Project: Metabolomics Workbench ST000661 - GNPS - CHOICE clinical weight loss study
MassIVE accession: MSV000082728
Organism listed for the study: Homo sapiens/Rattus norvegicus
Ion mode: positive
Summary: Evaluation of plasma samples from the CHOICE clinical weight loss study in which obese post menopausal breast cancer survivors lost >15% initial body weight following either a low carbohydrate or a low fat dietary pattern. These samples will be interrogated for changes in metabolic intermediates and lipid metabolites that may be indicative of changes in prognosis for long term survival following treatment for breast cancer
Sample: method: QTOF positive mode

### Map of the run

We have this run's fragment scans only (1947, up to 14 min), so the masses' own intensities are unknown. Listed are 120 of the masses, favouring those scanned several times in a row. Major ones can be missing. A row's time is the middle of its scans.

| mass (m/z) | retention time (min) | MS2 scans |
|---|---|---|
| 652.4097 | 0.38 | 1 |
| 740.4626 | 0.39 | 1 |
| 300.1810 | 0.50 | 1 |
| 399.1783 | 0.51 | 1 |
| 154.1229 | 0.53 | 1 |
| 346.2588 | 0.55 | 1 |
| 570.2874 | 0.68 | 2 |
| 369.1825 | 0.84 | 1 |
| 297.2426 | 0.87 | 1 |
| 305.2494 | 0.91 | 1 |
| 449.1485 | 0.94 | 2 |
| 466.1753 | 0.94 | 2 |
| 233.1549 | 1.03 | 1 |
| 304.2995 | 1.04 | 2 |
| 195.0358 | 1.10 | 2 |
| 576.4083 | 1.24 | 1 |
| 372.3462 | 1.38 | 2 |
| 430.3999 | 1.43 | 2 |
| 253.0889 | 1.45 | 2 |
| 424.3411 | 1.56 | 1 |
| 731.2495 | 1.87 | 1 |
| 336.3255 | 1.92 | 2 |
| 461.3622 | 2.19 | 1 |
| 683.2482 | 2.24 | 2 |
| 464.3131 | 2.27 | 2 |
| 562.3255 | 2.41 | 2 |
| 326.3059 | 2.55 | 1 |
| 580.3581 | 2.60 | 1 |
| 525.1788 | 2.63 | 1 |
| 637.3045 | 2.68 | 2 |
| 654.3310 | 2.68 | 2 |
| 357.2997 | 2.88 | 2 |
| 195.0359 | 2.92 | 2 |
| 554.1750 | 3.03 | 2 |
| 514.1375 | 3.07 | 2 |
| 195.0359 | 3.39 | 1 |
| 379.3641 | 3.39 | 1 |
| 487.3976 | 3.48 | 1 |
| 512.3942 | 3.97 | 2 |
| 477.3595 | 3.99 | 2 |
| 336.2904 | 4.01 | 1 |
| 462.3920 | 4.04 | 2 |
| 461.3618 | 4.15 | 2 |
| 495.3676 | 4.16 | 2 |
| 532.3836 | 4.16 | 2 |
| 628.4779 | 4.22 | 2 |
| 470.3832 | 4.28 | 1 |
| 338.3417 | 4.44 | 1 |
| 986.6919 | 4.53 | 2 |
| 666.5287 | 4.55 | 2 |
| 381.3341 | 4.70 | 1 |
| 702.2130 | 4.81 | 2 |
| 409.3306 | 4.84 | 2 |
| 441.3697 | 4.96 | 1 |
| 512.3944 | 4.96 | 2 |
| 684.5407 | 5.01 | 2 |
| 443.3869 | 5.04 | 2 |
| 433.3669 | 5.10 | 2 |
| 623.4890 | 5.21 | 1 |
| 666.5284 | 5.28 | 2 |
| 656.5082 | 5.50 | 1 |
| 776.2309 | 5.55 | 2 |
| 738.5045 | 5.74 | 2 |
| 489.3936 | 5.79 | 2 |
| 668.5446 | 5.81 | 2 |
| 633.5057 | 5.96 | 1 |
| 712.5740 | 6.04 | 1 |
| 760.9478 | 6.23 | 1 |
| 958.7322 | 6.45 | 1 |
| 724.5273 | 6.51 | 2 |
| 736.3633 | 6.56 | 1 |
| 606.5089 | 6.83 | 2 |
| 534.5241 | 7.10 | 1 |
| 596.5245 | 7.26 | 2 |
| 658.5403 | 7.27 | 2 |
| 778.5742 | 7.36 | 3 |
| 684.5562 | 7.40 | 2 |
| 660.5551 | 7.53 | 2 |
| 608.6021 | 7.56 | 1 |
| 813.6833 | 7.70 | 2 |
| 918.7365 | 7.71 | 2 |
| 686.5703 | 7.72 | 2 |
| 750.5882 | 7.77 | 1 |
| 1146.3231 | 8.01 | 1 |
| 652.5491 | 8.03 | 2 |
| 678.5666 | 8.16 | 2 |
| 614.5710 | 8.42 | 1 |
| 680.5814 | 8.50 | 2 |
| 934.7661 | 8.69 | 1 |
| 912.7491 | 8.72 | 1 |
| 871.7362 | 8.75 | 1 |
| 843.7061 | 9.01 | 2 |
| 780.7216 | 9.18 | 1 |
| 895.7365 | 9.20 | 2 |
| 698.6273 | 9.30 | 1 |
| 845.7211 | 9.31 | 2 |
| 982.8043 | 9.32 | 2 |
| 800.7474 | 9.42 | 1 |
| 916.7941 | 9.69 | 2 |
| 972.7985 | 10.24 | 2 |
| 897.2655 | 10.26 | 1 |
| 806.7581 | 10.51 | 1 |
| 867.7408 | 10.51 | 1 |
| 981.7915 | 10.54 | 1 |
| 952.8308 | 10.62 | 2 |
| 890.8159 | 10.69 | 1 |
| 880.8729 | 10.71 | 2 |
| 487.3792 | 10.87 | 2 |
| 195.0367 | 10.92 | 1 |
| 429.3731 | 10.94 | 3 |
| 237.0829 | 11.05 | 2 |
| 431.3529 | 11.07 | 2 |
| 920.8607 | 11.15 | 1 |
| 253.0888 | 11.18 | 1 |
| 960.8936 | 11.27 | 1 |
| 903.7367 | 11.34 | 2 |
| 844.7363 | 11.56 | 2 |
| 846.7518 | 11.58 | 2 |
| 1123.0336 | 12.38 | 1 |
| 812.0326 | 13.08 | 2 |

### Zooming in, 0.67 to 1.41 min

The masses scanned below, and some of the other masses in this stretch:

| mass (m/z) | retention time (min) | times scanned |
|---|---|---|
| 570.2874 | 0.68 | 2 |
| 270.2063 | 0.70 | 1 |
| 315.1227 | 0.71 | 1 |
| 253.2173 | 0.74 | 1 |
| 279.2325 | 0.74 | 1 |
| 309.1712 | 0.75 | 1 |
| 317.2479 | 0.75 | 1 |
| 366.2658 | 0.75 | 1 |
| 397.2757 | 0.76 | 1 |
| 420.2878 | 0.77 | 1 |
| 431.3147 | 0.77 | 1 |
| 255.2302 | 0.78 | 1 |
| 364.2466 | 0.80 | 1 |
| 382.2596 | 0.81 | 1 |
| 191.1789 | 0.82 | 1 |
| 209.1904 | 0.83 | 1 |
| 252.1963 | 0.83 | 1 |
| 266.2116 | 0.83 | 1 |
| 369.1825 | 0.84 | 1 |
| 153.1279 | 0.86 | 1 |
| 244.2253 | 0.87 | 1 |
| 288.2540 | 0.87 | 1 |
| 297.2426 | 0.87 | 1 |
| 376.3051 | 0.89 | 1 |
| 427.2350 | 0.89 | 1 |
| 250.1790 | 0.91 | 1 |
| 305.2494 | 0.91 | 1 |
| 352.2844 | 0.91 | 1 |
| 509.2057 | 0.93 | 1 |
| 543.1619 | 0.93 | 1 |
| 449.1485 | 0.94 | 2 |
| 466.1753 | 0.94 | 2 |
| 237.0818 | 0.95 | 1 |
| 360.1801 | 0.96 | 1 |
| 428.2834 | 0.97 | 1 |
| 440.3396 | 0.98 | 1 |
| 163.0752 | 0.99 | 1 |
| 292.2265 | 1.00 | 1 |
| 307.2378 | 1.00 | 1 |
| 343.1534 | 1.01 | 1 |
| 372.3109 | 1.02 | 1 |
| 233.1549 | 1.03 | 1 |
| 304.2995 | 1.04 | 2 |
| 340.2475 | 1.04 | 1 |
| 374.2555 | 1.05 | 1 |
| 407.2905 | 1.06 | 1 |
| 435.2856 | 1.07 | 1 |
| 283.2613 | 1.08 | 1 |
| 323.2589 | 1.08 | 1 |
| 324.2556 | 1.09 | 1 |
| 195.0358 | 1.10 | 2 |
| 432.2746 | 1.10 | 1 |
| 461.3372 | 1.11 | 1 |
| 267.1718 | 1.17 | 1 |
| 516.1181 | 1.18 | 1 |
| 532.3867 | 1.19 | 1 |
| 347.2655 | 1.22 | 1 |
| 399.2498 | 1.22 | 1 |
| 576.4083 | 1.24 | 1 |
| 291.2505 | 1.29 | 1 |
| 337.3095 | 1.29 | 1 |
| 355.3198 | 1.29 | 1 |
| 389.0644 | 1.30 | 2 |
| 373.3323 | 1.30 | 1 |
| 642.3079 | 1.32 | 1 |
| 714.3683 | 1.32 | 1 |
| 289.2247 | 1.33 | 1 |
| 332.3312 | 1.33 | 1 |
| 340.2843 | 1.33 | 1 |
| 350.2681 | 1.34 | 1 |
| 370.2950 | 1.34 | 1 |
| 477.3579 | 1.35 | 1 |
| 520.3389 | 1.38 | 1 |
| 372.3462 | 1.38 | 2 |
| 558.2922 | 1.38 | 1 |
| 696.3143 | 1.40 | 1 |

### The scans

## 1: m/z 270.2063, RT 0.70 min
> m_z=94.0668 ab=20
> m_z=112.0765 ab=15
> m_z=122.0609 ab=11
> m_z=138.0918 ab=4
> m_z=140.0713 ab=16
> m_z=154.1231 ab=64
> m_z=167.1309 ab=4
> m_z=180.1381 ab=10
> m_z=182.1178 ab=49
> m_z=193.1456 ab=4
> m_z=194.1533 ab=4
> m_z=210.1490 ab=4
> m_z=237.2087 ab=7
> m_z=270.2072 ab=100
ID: Best ion formula, uncertain: C15H28NO3+. (p = 0.69).
Peak assignments:
  m/z 112.0765 C6H10NO+ (C9H18O2 lost)
  m/z 122.0609 C7H8NO+
  m/z 138.0918 C8H12NO+ (C7H16O2 lost)
  m/z 140.0713 C7H10NO2+ (C8H18O lost)
  m/z 154.1231 C9H16NO+ (C6H12O2 lost)
  m/z 180.1381 C11H18NO+ (C4H10O2 lost)
  m/z 182.1178 C10H16NO2+ (C5H12O lost)
  m/z 210.1490 C12H20NO2+ (C3H8O lost)
  m/z 270.2072 C15H28NO3+ (precursor)

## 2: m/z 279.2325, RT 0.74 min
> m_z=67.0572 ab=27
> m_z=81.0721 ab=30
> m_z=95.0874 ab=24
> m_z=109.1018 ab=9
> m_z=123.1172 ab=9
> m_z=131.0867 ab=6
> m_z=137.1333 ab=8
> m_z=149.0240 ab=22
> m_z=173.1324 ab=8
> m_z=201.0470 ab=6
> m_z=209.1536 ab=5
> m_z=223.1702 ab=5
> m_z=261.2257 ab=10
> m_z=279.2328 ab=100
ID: Best ion formula, uncertain: C18H31O2+. A better scan would help confirm this.

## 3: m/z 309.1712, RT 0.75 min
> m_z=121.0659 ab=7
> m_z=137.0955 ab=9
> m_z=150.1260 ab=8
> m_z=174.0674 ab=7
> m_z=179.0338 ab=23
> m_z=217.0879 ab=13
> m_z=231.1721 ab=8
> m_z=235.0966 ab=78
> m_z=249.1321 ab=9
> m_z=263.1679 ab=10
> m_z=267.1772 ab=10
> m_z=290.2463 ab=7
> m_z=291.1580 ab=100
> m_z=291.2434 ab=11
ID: Low-mass fragments fit 121.0659 C8H9O+. Formula: undetermined. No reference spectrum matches.

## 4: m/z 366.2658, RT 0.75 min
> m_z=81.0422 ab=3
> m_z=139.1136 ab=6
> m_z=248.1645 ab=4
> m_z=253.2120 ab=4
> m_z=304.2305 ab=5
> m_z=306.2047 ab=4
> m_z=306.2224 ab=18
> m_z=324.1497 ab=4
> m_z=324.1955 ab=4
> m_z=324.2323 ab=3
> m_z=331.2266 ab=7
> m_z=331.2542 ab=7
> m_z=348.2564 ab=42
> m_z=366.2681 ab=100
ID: Neutral losses: H2O to 348.2564. Ranked ion formulas (unconfirmed): C18H40NO4S+, score 0.11. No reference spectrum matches.

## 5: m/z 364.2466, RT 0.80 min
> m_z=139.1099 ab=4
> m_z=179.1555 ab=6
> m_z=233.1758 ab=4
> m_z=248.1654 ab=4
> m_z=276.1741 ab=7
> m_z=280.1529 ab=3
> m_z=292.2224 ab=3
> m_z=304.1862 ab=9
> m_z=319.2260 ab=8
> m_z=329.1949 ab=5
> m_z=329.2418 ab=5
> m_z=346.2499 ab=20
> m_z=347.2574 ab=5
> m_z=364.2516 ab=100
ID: Neutral losses: CH3NO to 319.2260. Formula: undetermined. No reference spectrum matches.

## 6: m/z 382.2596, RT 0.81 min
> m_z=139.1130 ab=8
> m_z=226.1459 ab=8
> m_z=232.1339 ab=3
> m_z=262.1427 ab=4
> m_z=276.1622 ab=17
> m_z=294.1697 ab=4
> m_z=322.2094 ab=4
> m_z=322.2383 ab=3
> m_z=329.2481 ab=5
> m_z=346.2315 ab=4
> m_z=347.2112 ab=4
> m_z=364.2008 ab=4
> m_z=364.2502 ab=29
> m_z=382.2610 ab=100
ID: Neutral losses: H2O to 364.2502. Low-mass fragments fit 139.1130 C9H15O+. Formula: undetermined. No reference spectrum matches.

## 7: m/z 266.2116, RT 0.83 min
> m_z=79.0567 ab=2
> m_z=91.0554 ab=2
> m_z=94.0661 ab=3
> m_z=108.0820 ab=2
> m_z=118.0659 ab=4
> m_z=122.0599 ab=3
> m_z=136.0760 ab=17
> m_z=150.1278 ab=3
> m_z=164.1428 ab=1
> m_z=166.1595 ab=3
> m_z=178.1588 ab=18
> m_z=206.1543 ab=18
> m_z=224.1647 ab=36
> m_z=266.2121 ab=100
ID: The ion is C16H28NO2+. (p = 0.94).
Peak assignments:
  m/z 91.0554 C7H7+ (C9H21NO2 lost)
  m/z 94.0661 C6H8N+ (C10H20O2 lost)
  m/z 108.0820 C7H10N+ (C9H18O2 lost)
  m/z 118.0659 C8H8N+
  m/z 122.0599 C7H8NO+ (C9H20O lost)
  m/z 136.0760 C8H10NO+ (C8H18O lost)
  m/z 150.1278 C10H16N+ (C6H12O2 lost)
  m/z 166.1595 C11H20N+ (C5H8O2 lost)
  m/z 178.1588 C12H20N+ (C4H8O2 lost)
  m/z 206.1543 C13H20NO+ (C3H8O lost)
  m/z 224.1647 C13H22NO2+ (C3H6 lost)
  m/z 266.2121 C16H28NO2+ (precursor)

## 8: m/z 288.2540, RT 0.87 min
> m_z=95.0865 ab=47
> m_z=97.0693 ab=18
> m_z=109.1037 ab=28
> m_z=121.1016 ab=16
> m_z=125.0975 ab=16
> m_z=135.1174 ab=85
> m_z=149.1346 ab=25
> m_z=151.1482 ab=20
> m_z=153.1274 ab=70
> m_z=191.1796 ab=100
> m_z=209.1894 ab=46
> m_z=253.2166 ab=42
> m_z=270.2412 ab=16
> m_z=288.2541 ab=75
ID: The ion is C16H34NO3+. (p = 0.95).
Peak assignments:
  m/z 95.0865 C7H11+
  m/z 121.1016 C9H13+
  m/z 135.1174 C10H15+
  m/z 151.1482 C11H19+
  m/z 153.1274 C10H17O+
  m/z 191.1796 C14H23+
  m/z 209.1894 C14H25O+
  m/z 253.2166 C16H29O2+ (H2O + NH3 lost)
  m/z 288.2541 C16H34NO3+ (precursor)

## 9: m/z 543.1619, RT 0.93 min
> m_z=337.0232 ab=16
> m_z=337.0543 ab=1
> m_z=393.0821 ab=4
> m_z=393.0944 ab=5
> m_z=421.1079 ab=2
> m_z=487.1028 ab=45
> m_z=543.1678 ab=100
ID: Neutral losses: C4H8 to 487.1028. Ranked ion formulas (unconfirmed): C23H31N2O11S+, score 0.14. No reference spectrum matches.

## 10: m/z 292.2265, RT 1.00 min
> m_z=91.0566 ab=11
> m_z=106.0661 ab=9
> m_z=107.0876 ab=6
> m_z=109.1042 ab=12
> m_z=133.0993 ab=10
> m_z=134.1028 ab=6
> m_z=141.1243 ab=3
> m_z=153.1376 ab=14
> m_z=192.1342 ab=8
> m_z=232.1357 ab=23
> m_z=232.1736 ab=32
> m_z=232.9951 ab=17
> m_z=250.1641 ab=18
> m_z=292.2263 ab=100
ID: Best ion formula, uncertain: C18H30NO2+. A better scan would help confirm this.

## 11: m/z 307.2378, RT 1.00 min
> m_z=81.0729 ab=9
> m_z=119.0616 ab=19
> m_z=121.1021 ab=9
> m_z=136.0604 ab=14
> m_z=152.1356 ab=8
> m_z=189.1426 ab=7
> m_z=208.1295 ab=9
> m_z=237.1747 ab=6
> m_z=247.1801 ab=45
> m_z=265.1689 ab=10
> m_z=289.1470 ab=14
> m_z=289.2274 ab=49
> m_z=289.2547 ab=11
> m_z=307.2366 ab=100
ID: Ranked ion formulas (unconfirmed): C18H31N2O2+, score 0.93. Top candidate: [M+H]+ of C18H30N2O2. Assuming C18H31N2O2+: fragments: 289.2274 C18H29N2O+, 247.1801 C15H23N2O+, 121.1021 C9H13+, 119.0616 C7H7N2+. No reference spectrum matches.

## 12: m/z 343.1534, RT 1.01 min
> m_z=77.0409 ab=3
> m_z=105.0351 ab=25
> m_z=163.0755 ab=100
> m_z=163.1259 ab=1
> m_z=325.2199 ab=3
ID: Tentatively Di(propylene glycol) dibenzoate, CC(COCC(C)OC(=O)c1ccccc1)OC(=O)c1ccccc1 (C20H22O5, [M+H]+). (p = 0.69).
Structure candidates for C20H22O5 [M+H]+, most likely first:
  Di(propylene glycol) dibenzoate, CC(COCC(C)OC(=O)c1ccccc1)OC(=O)c1ccccc1 69%
  2-(2-benzoyloxypropoxy)propyl benzoate, CC(COC(=O)c1ccccc1)OCC(C)OC(=O)c1ccccc1 9%
  3-(3-benzoyloxypropoxy)propyl benzoate, O=C(OCCCOCCCOC(=O)c1ccccc1)c1ccccc1 8%
  2-(1-benzoyloxypropan-2-yloxy)propyl benzoate, CC(COC(=O)c1ccccc1)OC(C)COC(=O)c1ccccc1 8%
  not listed 6%
Peak assignments:
  m/z 163.0755 C10H11O2+ (C10H12O3 lost)

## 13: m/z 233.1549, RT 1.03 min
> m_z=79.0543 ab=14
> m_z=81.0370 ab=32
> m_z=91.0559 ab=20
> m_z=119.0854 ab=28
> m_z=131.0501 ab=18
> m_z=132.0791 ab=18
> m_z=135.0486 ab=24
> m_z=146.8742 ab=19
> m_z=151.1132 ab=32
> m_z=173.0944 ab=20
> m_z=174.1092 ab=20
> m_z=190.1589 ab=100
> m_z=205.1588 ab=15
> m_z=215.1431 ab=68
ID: Low-mass fragments fit 119.0854 C9H11+, 79.0543 C6H7+. Formula: undetermined. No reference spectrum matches.

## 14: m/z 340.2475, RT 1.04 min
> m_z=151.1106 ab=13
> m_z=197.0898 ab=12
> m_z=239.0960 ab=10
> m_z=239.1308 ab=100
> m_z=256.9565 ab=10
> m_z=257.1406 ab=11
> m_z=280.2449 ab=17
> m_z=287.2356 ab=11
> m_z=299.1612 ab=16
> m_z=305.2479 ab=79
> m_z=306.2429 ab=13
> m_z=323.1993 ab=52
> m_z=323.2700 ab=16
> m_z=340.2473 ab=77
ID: Best ion formula, uncertain: C19H34NO4+. A better scan would help confirm this. Much of the strong signal is not assigned to this ion.

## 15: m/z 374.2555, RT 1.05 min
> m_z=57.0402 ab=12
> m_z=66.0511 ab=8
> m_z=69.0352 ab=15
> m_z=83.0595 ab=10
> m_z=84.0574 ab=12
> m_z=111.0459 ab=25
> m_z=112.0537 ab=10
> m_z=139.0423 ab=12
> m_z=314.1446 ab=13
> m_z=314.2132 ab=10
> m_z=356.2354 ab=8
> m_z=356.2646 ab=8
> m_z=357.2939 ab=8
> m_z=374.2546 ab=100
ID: Formula: undetermined. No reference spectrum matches.

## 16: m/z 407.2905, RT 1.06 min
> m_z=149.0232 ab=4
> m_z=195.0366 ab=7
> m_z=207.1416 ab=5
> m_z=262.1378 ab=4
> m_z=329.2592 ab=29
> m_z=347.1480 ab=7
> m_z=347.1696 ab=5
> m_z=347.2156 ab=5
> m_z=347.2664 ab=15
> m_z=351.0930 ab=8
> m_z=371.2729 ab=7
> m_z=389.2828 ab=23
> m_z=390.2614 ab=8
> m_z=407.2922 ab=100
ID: Best ion formula, uncertain: C23H39N2O4+.

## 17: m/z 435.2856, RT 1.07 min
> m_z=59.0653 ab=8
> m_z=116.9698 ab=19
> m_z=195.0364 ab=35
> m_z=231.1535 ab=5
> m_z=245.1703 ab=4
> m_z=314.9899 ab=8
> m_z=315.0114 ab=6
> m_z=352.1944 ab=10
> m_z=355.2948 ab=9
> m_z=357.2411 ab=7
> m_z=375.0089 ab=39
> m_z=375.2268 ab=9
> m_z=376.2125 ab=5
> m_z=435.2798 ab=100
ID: Neutral losses: C3H9N to 376.2125, C6H6 to 357.2411. Formula: undetermined. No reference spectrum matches.

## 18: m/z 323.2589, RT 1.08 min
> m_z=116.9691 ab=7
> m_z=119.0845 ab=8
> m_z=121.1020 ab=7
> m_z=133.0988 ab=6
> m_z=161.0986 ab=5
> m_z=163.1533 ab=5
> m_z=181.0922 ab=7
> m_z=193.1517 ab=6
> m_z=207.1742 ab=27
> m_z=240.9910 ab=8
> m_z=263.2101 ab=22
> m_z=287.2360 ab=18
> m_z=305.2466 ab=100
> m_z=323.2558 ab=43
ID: The ion is C20H35O3+. A better scan would help confirm this. (p = 0.94).
Peak assignments:
  m/z 121.1020 C9H13+
  m/z 207.1742 C14H23O+ (C6H12O2 lost)
  m/z 305.2466 C20H33O2+ (H2O lost)
  m/z 323.2558 C20H35O3+ (precursor)

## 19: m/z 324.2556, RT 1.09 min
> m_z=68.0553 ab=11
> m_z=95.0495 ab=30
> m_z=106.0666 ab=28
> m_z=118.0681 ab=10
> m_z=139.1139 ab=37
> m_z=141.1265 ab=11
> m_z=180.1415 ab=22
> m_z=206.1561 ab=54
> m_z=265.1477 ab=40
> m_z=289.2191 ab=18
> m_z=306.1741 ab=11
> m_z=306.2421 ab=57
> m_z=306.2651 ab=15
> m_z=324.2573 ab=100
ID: Neutral losses: H2O + NH3 to 289.2191. Formula: undetermined. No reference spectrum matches.

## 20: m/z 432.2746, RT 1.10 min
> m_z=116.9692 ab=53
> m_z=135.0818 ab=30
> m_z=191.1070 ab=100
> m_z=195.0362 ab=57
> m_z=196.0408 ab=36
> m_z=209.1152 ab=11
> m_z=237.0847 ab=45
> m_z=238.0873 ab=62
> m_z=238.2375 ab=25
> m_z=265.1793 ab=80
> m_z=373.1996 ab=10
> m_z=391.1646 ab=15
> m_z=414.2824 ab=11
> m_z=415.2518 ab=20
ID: The ion is C25H38NO5+.

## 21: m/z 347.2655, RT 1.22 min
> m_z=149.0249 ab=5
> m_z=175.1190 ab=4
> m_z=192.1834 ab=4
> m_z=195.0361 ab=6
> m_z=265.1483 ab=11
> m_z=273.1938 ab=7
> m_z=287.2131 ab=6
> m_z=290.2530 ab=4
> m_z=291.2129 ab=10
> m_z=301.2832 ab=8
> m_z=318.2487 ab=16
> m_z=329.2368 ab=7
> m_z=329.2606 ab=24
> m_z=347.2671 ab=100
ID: Formula: undetermined. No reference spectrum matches.

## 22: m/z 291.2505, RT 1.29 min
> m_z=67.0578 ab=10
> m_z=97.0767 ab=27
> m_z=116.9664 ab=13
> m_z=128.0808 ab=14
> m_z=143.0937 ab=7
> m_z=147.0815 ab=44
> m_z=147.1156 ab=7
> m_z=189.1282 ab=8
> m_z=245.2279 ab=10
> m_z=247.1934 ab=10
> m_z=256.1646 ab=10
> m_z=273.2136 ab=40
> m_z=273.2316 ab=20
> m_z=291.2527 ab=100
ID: Formula: undetermined. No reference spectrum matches.

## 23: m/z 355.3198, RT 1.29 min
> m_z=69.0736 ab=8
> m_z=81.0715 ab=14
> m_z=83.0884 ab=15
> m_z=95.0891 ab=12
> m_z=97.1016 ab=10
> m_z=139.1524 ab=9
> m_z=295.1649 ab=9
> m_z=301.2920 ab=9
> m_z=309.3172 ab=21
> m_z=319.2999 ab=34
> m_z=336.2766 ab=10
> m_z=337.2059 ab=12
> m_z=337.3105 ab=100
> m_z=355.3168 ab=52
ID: Neutral losses: H2O to 337.3105, 2 H2O to 319.2999, CH2O2 to 309.3172. Ranked ion formulas (unconfirmed): C22H43O3+, score 0.91. Assuming C22H43O3+: assigned product ions: 337.3105 C22H41O2+, 319.2999 C22H39O+, 309.3172 C21H41O+, 97.1016 C7H13+. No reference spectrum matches.

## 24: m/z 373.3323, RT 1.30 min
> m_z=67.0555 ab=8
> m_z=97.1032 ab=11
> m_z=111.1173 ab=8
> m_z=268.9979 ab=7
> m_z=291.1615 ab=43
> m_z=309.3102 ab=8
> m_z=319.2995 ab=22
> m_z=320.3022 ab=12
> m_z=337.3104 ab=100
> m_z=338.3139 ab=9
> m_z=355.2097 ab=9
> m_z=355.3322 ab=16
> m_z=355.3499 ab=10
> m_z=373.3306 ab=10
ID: The ion is C22H45O4+. A better scan would help confirm this. (p = 0.92).
Peak assignments:
  m/z 111.1173 C8H15+
  m/z 319.2995 C22H39O+ (3 H2O lost)
  m/z 337.3104 C22H41O2+ (2 H2O lost)
  m/z 373.3306 C22H45O4+ (precursor)

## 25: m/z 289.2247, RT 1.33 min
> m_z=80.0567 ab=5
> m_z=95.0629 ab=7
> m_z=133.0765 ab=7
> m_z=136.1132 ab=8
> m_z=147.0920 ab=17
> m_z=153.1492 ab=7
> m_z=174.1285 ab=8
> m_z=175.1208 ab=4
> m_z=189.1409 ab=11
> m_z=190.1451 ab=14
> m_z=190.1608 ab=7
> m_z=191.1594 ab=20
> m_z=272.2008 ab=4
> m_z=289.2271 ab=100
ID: Low-mass fragments fit 136.1132 C9H14N+. Formula: undetermined. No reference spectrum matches.

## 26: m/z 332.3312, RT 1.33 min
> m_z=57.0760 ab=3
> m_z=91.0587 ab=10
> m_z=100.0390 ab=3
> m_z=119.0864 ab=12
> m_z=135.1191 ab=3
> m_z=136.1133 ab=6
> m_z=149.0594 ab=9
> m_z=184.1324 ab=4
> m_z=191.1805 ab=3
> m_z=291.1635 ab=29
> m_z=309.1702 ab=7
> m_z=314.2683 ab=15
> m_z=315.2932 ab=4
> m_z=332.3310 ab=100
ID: Best ion formula, uncertain: C23H42N+. A better scan would help confirm this.

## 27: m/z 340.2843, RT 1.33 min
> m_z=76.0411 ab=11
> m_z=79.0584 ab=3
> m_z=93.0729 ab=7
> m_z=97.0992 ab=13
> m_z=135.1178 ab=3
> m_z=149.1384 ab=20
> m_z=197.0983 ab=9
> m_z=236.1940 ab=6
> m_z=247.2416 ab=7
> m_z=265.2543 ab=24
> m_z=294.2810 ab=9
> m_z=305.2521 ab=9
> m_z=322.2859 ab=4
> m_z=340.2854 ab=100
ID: A weak lead: FA 18:1 amide of glycine, C20H37NO3, [M+H]+.

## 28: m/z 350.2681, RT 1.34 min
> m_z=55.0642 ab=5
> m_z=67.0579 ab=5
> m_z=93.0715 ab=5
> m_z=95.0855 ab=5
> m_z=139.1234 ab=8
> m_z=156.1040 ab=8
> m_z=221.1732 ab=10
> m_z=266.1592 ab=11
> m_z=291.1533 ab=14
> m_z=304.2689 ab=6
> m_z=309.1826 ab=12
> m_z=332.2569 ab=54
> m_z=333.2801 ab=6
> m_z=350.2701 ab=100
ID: Best ion formula, uncertain: C21H36NO3+.

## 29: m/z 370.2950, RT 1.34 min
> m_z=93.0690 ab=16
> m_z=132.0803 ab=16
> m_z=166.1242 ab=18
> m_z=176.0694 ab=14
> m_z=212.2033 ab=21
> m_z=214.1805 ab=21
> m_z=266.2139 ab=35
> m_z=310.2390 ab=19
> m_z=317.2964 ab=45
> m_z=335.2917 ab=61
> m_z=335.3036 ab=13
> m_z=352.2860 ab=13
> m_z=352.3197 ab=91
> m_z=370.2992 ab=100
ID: Neutral losses: H2O to 352.2860. Low-mass fragments fit 132.0803 C9H10N+. Formula: undetermined. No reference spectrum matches.

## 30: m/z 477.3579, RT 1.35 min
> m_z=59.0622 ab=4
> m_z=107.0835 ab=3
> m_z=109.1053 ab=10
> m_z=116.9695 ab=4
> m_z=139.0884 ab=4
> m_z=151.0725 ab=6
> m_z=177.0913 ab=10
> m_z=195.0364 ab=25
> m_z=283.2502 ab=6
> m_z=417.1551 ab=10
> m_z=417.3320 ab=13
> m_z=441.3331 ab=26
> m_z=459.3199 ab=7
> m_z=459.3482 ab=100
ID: Best ion formula, uncertain: C29H49O5+. (p = 0.55).
Structure candidates for C29H48O5 [M+H]+, most likely first:
  CC12CCC(O)CC1CCC1C3CC4OC5(CC(C)(C)C(C)(C)O5)C(C)(O)C4C3(C)CC(O)C12 13%
  CCC1(CC)CCC2(OC3CC4C5CCC6CC(O)CCC6(C)C5C(O)CC4(C)C3C2(C)O)O1 5%
  not listed 82%
Peak assignments:
  m/z 177.0913 C11H13O2+
  m/z 459.3482 C29H47O4+ (H2O lost)

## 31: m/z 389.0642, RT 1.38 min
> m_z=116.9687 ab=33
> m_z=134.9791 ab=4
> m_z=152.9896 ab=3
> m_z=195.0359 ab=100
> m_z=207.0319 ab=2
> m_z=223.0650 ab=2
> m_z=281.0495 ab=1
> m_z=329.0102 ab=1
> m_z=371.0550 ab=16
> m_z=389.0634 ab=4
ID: The ion at 195.0359 would be the monomer if this is a proton-bound dimer. Neutral losses: H2O to 371.0550. Formula: undetermined. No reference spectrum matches.

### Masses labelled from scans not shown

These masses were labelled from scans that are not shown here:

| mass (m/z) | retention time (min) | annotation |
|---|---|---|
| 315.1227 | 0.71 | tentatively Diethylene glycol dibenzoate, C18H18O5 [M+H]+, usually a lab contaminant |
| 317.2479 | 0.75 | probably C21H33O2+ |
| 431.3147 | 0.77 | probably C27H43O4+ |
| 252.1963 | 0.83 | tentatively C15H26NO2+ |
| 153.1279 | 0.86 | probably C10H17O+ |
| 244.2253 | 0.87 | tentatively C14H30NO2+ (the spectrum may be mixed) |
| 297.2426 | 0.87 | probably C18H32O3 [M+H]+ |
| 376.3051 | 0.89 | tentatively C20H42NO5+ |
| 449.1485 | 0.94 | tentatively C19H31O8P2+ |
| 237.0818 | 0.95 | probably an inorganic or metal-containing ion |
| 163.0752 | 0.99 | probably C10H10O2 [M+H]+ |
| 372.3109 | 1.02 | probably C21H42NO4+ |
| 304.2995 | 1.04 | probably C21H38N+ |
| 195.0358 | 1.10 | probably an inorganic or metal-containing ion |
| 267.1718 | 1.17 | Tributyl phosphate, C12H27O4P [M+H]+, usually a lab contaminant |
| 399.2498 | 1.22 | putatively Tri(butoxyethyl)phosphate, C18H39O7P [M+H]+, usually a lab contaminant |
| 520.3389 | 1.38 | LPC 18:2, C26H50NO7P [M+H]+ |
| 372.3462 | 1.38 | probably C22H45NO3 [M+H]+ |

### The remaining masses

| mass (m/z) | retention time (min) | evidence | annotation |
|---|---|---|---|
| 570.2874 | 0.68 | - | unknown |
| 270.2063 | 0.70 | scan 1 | tentatively C15H28NO3+ |
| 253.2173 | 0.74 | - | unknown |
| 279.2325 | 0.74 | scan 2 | tentatively C18H31O2+ |
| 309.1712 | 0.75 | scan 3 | unknown |
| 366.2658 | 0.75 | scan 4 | unknown |
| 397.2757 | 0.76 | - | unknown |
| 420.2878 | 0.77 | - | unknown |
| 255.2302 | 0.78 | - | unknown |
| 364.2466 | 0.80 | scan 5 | unknown |
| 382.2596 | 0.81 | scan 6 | unknown |
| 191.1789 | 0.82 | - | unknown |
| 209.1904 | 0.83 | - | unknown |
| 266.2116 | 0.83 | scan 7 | C16H28NO2+ |
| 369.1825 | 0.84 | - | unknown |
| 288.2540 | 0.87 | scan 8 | C16H34NO3+ |
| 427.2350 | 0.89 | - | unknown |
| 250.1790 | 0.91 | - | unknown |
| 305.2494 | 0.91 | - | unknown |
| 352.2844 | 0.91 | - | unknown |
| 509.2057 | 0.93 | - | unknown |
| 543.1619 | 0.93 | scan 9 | unknown |
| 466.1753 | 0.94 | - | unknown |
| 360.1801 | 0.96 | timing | probably [M+NH4]+ of the molecule that gives 343.1534 (tentatively Di(propylene glycol) dibenzoate), usually a lab contaminant |
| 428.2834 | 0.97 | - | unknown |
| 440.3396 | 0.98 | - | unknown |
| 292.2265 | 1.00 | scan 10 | tentatively C18H30NO2+ |
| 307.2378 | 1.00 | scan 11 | unknown |
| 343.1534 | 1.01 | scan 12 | tentatively Di(propylene glycol) dibenzoate, C20H22O5 [M+H]+, usually a lab contaminant |
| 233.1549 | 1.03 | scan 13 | unknown |
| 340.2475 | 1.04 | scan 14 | tentatively C19H34NO4+ (the spectrum may be mixed) |
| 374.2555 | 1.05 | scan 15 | unknown |
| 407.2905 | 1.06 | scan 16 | tentatively C23H39N2O4+ |
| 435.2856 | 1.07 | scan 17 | unknown |
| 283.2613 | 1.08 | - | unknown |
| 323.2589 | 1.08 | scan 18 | probably C20H35O3+ |
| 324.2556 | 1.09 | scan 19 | unknown |
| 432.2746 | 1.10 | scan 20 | probably C25H38NO5+ |
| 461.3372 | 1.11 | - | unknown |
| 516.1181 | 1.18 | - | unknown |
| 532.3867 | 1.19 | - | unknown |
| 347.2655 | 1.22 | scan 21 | unknown |
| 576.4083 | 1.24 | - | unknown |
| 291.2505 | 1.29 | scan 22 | unknown |
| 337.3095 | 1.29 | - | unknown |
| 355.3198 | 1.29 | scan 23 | unknown |
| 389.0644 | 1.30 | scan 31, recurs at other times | unknown (perhaps background, or a peak's tail) |
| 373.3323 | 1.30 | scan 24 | probably C22H45O4+ |
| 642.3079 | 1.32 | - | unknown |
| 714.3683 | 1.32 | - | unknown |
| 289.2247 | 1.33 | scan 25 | unknown |
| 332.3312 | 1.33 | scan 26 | tentatively C23H42N+ |
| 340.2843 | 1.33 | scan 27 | tentatively FA 18:1 amide of glycine, C20H37NO3 [M+H]+ |
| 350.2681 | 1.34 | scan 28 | tentatively C21H36NO3+ |
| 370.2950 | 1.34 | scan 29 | unknown |
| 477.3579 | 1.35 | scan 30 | tentatively C29H49O5+ |
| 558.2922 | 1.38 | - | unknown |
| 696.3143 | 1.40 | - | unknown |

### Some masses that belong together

- At 1.01 min, 2 masses probably come from one molecule, tentatively Di(propylene glycol) dibenzoate (C20H22O5), usually a lab contaminant: 343.1534 [M+H]+ and 360.1801 [M+NH4]+.